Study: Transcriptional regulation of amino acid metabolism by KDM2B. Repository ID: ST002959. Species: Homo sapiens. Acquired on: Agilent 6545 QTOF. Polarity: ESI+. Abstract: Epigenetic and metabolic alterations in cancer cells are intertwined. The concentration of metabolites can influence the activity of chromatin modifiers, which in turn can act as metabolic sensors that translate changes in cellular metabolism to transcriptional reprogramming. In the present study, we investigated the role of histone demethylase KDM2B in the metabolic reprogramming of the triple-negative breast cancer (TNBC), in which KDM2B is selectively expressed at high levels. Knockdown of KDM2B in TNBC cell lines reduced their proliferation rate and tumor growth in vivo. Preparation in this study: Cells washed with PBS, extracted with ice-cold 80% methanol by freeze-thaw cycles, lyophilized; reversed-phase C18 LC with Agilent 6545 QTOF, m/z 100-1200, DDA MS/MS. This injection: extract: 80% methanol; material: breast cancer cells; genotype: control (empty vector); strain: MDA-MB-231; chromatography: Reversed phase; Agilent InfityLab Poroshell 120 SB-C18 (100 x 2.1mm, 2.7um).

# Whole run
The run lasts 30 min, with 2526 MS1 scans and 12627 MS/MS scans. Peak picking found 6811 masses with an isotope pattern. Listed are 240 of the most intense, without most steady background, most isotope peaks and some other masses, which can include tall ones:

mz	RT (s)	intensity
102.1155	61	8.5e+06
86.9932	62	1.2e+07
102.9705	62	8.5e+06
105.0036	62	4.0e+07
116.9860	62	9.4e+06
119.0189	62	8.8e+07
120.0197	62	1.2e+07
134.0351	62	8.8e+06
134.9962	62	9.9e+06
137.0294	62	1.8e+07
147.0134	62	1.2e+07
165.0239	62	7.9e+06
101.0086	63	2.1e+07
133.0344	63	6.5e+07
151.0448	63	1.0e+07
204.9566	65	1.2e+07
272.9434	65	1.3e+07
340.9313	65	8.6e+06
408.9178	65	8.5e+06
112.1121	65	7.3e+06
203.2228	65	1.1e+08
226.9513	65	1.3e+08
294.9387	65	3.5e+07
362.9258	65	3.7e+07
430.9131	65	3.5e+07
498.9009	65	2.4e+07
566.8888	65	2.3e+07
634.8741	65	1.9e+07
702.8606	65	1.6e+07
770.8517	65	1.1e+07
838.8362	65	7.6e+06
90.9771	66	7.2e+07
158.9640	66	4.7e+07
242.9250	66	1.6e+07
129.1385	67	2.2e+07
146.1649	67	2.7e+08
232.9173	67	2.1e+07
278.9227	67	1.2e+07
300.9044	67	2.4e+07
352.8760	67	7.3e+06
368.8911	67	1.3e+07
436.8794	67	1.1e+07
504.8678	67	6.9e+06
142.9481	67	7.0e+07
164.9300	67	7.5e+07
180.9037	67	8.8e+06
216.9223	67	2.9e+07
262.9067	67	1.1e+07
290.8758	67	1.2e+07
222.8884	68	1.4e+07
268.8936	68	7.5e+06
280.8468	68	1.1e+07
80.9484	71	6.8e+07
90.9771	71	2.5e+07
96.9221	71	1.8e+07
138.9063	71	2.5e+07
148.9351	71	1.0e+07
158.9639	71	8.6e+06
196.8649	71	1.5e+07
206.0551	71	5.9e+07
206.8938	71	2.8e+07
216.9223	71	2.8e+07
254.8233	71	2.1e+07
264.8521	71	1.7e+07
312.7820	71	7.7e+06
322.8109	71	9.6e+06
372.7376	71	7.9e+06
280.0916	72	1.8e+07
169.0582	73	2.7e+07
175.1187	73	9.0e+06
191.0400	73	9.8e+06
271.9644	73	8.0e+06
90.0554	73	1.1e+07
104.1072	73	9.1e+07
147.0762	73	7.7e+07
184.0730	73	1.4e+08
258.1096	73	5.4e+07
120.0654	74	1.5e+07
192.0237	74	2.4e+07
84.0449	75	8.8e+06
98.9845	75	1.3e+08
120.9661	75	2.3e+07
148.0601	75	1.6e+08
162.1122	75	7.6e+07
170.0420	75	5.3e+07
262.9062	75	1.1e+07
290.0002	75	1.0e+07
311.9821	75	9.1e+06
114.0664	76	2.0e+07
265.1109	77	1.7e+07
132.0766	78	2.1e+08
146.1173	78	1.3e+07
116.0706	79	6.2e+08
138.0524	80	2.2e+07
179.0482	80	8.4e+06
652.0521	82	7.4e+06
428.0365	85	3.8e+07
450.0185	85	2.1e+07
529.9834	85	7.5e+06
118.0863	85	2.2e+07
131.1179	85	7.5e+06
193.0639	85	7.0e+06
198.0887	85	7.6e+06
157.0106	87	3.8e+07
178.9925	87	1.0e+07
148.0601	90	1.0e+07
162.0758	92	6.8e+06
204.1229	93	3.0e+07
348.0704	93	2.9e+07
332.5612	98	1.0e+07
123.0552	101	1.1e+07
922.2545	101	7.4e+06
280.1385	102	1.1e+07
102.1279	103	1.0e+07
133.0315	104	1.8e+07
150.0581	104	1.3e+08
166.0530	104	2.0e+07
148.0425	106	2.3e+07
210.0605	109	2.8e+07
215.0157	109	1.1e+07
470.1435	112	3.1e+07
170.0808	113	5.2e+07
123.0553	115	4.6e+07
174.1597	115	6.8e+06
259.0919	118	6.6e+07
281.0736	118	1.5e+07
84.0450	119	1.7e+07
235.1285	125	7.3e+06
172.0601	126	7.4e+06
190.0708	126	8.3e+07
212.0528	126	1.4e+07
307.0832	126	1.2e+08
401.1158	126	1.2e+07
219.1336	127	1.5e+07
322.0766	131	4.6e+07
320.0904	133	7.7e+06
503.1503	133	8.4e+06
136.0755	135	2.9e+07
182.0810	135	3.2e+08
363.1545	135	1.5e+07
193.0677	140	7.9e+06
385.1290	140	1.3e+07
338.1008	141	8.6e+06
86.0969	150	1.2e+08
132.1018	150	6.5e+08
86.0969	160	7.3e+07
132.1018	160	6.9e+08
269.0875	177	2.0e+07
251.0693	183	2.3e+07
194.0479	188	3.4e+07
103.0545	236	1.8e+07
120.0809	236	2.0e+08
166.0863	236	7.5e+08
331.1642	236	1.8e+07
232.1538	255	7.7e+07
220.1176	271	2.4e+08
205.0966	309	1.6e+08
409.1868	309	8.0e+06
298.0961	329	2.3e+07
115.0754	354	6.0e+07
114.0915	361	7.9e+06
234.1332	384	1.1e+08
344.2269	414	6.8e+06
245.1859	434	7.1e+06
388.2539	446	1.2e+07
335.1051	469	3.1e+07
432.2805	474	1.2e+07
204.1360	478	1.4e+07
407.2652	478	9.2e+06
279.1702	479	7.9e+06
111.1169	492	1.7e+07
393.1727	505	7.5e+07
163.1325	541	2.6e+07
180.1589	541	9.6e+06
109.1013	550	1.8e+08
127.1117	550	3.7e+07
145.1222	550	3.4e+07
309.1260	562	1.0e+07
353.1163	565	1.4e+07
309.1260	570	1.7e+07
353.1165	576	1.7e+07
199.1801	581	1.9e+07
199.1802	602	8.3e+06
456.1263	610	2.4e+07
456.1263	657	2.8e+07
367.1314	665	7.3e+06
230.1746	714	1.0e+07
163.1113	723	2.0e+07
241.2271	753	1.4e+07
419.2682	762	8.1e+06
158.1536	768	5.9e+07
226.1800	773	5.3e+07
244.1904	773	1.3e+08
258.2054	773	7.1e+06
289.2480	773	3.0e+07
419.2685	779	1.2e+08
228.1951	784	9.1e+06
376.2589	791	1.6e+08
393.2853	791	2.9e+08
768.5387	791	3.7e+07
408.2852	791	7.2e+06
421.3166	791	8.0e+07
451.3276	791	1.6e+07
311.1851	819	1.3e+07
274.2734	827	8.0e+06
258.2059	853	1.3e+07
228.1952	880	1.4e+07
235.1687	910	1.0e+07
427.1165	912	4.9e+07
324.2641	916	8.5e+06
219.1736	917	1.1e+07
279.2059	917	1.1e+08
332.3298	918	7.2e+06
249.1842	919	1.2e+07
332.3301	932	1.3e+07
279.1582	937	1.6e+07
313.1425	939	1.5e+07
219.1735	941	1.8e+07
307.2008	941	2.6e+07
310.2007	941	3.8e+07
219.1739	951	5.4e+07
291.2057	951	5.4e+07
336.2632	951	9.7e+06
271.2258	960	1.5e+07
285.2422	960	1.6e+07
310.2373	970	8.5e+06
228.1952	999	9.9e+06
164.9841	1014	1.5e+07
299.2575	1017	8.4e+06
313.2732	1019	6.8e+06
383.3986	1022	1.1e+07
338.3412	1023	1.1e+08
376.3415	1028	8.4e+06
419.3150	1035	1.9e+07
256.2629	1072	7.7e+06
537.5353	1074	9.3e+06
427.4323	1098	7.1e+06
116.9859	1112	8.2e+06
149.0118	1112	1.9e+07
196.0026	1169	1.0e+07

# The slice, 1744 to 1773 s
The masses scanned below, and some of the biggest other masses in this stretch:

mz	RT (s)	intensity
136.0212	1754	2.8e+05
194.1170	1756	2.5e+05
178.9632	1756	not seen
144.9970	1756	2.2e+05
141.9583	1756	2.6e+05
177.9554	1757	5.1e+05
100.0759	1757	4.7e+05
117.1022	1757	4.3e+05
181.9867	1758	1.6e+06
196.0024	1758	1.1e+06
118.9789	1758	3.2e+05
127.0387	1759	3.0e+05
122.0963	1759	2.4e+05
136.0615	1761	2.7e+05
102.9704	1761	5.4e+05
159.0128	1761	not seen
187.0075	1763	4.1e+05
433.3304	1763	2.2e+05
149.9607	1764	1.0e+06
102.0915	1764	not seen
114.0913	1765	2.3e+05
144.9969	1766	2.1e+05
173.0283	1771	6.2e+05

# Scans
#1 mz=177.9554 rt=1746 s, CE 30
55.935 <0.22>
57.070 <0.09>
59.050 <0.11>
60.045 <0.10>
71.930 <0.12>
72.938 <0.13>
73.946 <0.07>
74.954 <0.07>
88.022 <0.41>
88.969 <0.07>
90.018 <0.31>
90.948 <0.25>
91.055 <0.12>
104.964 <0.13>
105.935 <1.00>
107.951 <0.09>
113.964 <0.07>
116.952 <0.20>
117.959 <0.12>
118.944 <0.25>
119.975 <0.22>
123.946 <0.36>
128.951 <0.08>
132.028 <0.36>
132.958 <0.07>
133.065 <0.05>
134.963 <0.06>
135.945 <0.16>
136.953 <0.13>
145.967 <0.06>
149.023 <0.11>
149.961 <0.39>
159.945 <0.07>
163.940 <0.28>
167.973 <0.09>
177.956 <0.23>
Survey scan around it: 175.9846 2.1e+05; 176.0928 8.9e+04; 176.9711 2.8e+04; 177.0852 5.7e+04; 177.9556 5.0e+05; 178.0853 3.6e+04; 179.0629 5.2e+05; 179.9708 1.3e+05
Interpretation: Likely inorganic or metal-containing ion. Estimated probability 0.80.

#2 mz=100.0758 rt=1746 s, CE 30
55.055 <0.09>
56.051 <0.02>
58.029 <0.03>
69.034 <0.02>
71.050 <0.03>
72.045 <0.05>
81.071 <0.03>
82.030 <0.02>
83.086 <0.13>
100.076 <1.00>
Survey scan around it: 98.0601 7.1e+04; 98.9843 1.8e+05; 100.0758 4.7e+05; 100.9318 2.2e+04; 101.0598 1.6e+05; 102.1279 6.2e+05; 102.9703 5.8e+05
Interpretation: Ion formula C5H10NO+; adduct and structure open. May be an in-source fragment. Estimated probability 0.96.
Annotated peaks: 55.055 = C4H7+; 56.051 = C3H6N+; 58.029 = C2H4NO+; 69.034 = C4H5O+; 71.050 = C4H7O+; 72.045 = C3H6NO+; 100.076 = precursor

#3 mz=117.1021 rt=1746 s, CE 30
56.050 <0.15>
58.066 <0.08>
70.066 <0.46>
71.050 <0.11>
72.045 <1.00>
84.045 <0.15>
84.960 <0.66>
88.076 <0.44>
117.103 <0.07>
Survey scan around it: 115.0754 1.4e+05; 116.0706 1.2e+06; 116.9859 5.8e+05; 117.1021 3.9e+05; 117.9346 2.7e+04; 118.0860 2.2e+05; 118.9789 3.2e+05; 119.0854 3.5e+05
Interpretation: Likely formula C5H12N2O ([M+H]+, ion C5H13N2O+). Estimated probability 0.90. The spectrum may be mixed.
Annotated peaks: 56.050 = C3H6N+; 58.066 = C3H8N+; 70.066 = C4H8N+; 71.050 = C4H7O+; 72.045 = C3H6NO+; 88.076 = C4H10NO+; 117.103 = precursor
Candidates for C5H12N2O [M+H]+, with the chance of each: Tetramethylurea, CN(C)C(=O)N(C)C 0.56; not listed 0.44

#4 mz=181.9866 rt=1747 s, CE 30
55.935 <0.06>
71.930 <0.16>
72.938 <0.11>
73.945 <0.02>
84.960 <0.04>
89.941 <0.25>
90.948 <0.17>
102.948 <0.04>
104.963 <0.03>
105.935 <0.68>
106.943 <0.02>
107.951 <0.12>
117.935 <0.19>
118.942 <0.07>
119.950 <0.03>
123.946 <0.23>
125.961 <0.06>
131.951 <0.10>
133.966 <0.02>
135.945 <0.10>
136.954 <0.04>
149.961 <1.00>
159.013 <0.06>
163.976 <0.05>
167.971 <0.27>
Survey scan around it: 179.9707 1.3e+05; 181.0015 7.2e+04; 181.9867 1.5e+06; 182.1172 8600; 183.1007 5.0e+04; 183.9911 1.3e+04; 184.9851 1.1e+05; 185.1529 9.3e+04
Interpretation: Likely inorganic or metal-containing ion. Estimated probability 0.80.

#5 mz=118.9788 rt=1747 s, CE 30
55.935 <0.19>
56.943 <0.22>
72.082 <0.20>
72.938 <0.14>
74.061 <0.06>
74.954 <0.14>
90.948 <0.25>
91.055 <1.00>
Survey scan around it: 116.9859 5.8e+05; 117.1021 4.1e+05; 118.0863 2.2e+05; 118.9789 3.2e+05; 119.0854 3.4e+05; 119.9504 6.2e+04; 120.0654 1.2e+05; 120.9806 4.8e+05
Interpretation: Likely inorganic or metal-containing ion. This scan alone may not settle the call. Estimated probability 0.78. The spectrum may be mixed.

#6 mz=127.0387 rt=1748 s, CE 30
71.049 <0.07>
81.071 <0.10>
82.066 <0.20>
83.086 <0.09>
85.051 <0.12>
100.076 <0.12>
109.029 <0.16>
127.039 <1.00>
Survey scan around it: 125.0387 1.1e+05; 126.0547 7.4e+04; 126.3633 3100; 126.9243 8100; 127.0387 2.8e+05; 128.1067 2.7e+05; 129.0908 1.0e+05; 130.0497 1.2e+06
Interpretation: Ion formula probably C6H7O3+.

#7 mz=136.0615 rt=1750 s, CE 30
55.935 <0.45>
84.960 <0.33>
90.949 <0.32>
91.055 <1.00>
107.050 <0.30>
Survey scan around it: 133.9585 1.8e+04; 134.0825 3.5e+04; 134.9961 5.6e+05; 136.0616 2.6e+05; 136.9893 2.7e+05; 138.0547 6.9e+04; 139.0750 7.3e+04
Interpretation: Ion formula probably C5H6N5+. May be an in-source fragment.

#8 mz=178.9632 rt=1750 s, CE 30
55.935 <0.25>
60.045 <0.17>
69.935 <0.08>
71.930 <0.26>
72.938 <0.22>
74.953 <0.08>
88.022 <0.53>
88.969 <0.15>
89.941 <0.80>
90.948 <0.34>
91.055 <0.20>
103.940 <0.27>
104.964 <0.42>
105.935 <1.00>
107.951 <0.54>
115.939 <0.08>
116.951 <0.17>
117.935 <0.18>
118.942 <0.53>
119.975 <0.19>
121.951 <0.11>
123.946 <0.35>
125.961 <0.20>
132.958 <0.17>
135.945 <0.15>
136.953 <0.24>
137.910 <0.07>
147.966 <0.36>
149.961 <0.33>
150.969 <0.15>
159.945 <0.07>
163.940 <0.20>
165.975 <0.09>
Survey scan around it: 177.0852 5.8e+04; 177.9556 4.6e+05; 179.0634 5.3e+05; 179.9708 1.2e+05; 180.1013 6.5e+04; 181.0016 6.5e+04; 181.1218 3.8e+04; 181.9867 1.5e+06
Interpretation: Likely inorganic or metal-containing ion. Estimated probability 0.80.

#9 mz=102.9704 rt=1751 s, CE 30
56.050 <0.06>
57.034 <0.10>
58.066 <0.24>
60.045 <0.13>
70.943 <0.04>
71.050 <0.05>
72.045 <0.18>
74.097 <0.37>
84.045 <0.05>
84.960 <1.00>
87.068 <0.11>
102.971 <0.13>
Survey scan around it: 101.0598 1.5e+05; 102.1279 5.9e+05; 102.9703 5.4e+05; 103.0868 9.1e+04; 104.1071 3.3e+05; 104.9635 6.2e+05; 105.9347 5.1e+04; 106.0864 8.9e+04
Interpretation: Mass differences fit H2O to 84.960.

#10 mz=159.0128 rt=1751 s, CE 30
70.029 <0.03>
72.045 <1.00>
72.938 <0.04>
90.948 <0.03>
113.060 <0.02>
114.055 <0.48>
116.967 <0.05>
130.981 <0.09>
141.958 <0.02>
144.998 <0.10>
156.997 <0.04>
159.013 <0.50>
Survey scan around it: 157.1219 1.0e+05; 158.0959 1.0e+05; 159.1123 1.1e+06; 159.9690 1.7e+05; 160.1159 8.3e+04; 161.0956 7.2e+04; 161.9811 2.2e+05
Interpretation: Likely inorganic or metal-containing ion. This scan alone may not settle the call. Estimated probability 0.78.

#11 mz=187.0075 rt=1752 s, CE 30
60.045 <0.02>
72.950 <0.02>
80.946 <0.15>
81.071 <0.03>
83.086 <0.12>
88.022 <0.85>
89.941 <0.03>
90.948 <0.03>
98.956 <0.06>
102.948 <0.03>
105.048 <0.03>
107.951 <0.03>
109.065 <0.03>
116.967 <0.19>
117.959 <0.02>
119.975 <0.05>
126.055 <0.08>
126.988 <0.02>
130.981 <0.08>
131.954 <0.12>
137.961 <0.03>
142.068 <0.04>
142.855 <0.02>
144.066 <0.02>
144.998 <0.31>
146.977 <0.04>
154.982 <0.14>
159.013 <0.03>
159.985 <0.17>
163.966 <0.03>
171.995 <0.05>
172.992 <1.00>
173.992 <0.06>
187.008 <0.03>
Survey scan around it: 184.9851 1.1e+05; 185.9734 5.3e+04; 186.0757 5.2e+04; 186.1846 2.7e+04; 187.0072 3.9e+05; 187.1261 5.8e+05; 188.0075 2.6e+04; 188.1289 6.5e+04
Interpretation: Mass differences fit C2H2O to 144.998. The spectrum may be mixed.

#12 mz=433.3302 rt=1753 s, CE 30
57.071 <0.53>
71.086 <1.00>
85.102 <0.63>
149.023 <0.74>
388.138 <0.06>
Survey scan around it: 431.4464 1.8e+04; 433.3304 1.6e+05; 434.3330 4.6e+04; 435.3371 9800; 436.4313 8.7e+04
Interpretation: Likely formula C27H44O4 ([M+H]+, ion C27H45O4+). Estimated probability 0.92. Likely class: Benzene and substituted derivatives.
Annotated peaks: 57.071 = C4H9+; 71.086 = C5H11+; 85.102 = C6H13+; 149.023 = C8H5O3+
Candidates for C27H44O4 [M+H]+, with the chance of each: CC(C)CCCCCCCOC(=O)c1ccccc1C(=O)OCCCCCCC(C)C 0.14; 2-O-decyl 1-O-nonyl benzene-1,2-dicarboxylate, CCCCCCCCCCOC(=O)c1ccccc1C(=O)OCCCCCCCCC 0.09; not listed 0.77

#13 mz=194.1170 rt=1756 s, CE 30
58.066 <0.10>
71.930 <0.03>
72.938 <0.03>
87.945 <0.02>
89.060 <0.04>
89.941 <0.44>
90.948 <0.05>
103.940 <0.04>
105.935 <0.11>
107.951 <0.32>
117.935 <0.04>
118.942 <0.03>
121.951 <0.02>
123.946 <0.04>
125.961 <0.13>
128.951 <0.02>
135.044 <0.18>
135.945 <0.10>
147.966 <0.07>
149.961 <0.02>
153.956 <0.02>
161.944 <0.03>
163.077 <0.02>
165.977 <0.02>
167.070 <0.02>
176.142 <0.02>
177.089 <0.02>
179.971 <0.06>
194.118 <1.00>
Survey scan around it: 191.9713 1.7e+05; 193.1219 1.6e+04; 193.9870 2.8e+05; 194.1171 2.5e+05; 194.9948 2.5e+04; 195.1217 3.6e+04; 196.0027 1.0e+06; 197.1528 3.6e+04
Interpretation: Ion formula probably C11H16NO2+. The spectrum may be mixed.

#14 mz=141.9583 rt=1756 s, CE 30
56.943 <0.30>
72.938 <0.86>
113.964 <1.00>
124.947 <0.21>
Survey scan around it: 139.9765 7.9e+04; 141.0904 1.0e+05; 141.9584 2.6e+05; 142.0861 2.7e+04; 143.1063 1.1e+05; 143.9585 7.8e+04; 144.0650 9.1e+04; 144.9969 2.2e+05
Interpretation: Likely inorganic or metal-containing ion. Estimated probability 0.65.

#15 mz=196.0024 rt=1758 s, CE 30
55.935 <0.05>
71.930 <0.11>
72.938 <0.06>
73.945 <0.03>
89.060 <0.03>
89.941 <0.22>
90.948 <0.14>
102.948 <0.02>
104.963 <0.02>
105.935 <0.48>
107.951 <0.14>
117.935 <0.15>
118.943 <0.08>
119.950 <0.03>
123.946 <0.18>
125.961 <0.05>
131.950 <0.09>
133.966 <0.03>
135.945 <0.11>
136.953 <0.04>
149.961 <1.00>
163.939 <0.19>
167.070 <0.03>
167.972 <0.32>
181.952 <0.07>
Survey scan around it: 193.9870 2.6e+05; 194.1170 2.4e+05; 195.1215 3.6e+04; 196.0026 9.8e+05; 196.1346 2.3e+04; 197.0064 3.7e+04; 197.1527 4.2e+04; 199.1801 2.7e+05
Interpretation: Likely inorganic or metal-containing ion. Estimated probability 0.80.

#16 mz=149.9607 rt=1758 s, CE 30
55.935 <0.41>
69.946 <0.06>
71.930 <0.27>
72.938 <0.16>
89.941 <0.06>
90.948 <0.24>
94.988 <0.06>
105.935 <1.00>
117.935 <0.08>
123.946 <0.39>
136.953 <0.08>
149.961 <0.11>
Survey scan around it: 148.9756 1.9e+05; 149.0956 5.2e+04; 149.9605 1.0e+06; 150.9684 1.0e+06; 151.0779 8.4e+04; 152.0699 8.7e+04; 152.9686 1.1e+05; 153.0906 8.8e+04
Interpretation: Likely inorganic or metal-containing ion. Estimated probability 0.80.

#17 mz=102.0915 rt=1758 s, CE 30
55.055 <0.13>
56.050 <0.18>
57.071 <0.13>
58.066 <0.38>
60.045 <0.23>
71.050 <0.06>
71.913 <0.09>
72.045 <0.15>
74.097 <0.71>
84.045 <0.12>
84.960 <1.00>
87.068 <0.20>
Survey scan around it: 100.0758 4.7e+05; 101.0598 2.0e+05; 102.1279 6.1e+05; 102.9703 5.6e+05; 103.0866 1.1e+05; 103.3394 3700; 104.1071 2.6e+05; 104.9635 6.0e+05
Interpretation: Ion formula probably C5H12NO+. Estimated probability 0.84.
Annotated peaks: 55.055 = C4H7+; 56.050 = C3H6N+; 57.071 = C4H9+; 58.066 = C3H8N+; 60.045 = C2H6NO+; 71.050 = C4H7O+; 72.045 = C3H6NO+; 74.097 = C4H12N+

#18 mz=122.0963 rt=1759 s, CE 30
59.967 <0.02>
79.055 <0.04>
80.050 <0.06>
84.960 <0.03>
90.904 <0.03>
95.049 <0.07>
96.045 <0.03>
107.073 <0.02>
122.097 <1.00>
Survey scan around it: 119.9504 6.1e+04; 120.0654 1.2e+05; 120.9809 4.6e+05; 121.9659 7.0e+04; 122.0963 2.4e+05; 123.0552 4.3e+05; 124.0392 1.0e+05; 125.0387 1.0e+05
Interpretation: Ion formula probably C8H12N+.

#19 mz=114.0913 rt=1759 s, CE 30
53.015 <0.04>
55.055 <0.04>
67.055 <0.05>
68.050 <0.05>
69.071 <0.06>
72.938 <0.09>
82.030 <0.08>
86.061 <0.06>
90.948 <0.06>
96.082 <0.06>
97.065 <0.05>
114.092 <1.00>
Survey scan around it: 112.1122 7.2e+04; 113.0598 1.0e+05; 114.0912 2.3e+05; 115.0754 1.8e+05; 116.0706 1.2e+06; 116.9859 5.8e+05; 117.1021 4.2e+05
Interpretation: Ion formula C6H12NO+; adduct and structure open. Estimated probability 1.00.
Annotated peaks: 55.055 = C4H7+; 67.055 = C5H7+; 68.050 = C4H6N+; 69.071 = C5H9+; 86.061 = C4H8NO+; 96.082 = C6H10N+; 97.065 = C6H9O+; 114.092 = precursor

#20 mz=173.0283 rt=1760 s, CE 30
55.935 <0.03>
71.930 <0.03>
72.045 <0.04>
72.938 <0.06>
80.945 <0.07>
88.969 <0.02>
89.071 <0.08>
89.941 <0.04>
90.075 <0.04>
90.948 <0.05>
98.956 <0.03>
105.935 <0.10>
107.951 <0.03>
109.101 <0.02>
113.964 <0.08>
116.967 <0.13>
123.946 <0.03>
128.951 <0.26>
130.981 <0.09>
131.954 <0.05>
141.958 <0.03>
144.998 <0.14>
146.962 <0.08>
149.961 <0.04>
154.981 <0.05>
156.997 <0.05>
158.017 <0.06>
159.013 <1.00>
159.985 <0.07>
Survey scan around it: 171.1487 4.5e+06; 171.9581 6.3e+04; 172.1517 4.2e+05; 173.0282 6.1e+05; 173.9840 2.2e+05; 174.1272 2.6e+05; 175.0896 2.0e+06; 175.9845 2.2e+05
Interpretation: Likely inorganic or metal-containing ion. Estimated probability 0.80.

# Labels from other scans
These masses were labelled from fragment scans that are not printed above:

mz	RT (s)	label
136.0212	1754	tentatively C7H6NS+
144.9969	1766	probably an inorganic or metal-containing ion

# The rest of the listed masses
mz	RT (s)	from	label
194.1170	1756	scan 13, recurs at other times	tentatively C11H16NO2+ (the spectrum may be mixed) (perhaps background, or a peak's tail)
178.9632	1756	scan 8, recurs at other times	probably an inorganic or metal-containing ion (not in the survey scan, so doubtful) (perhaps background, or a peak's tail)
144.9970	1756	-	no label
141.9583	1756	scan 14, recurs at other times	probably an inorganic or metal-containing ion (perhaps background, or a peak's tail)
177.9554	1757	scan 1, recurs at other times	probably an inorganic or metal-containing ion (perhaps background, or a peak's tail)
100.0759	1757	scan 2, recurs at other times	probably C5H10NO+ (perhaps background, or a peak's tail)
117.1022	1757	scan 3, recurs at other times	probably C5H12N2O [M+H]+ (the spectrum may be mixed) (perhaps background, or a peak's tail)
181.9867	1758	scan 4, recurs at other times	probably an inorganic or metal-containing ion (perhaps background, or a peak's tail)
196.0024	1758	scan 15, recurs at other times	probably an inorganic or metal-containing ion (perhaps background, or a peak's tail)
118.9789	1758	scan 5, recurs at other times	probably an inorganic or metal-containing ion (perhaps background, or a peak's tail)
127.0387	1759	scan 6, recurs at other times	tentatively C6H7O3+ (perhaps background, or a peak's tail)
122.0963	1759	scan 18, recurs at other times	tentatively C8H12N+ (perhaps background, or a peak's tail)
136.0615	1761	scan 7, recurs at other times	tentatively C5H6N5+ (perhaps background, or a peak's tail)
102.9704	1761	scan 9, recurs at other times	no label (perhaps background, or a peak's tail)
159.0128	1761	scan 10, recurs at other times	probably an inorganic or metal-containing ion (not in the survey scan, so doubtful) (perhaps background, or a peak's tail)
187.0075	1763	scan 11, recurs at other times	no label (perhaps background, or a peak's tail)
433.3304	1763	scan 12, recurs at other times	probably C27H44O4 [M+H]+ (perhaps background, or a peak's tail)
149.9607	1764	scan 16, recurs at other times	probably an inorganic or metal-containing ion (perhaps background, or a peak's tail)
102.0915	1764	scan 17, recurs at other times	tentatively C5H12NO+ (not in the survey scan, so doubtful) (perhaps background, or a peak's tail)
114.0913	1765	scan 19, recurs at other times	C6H12NO+ (perhaps background, or a peak's tail)
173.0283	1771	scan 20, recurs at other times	probably an inorganic or metal-containing ion (perhaps background, or a peak's tail)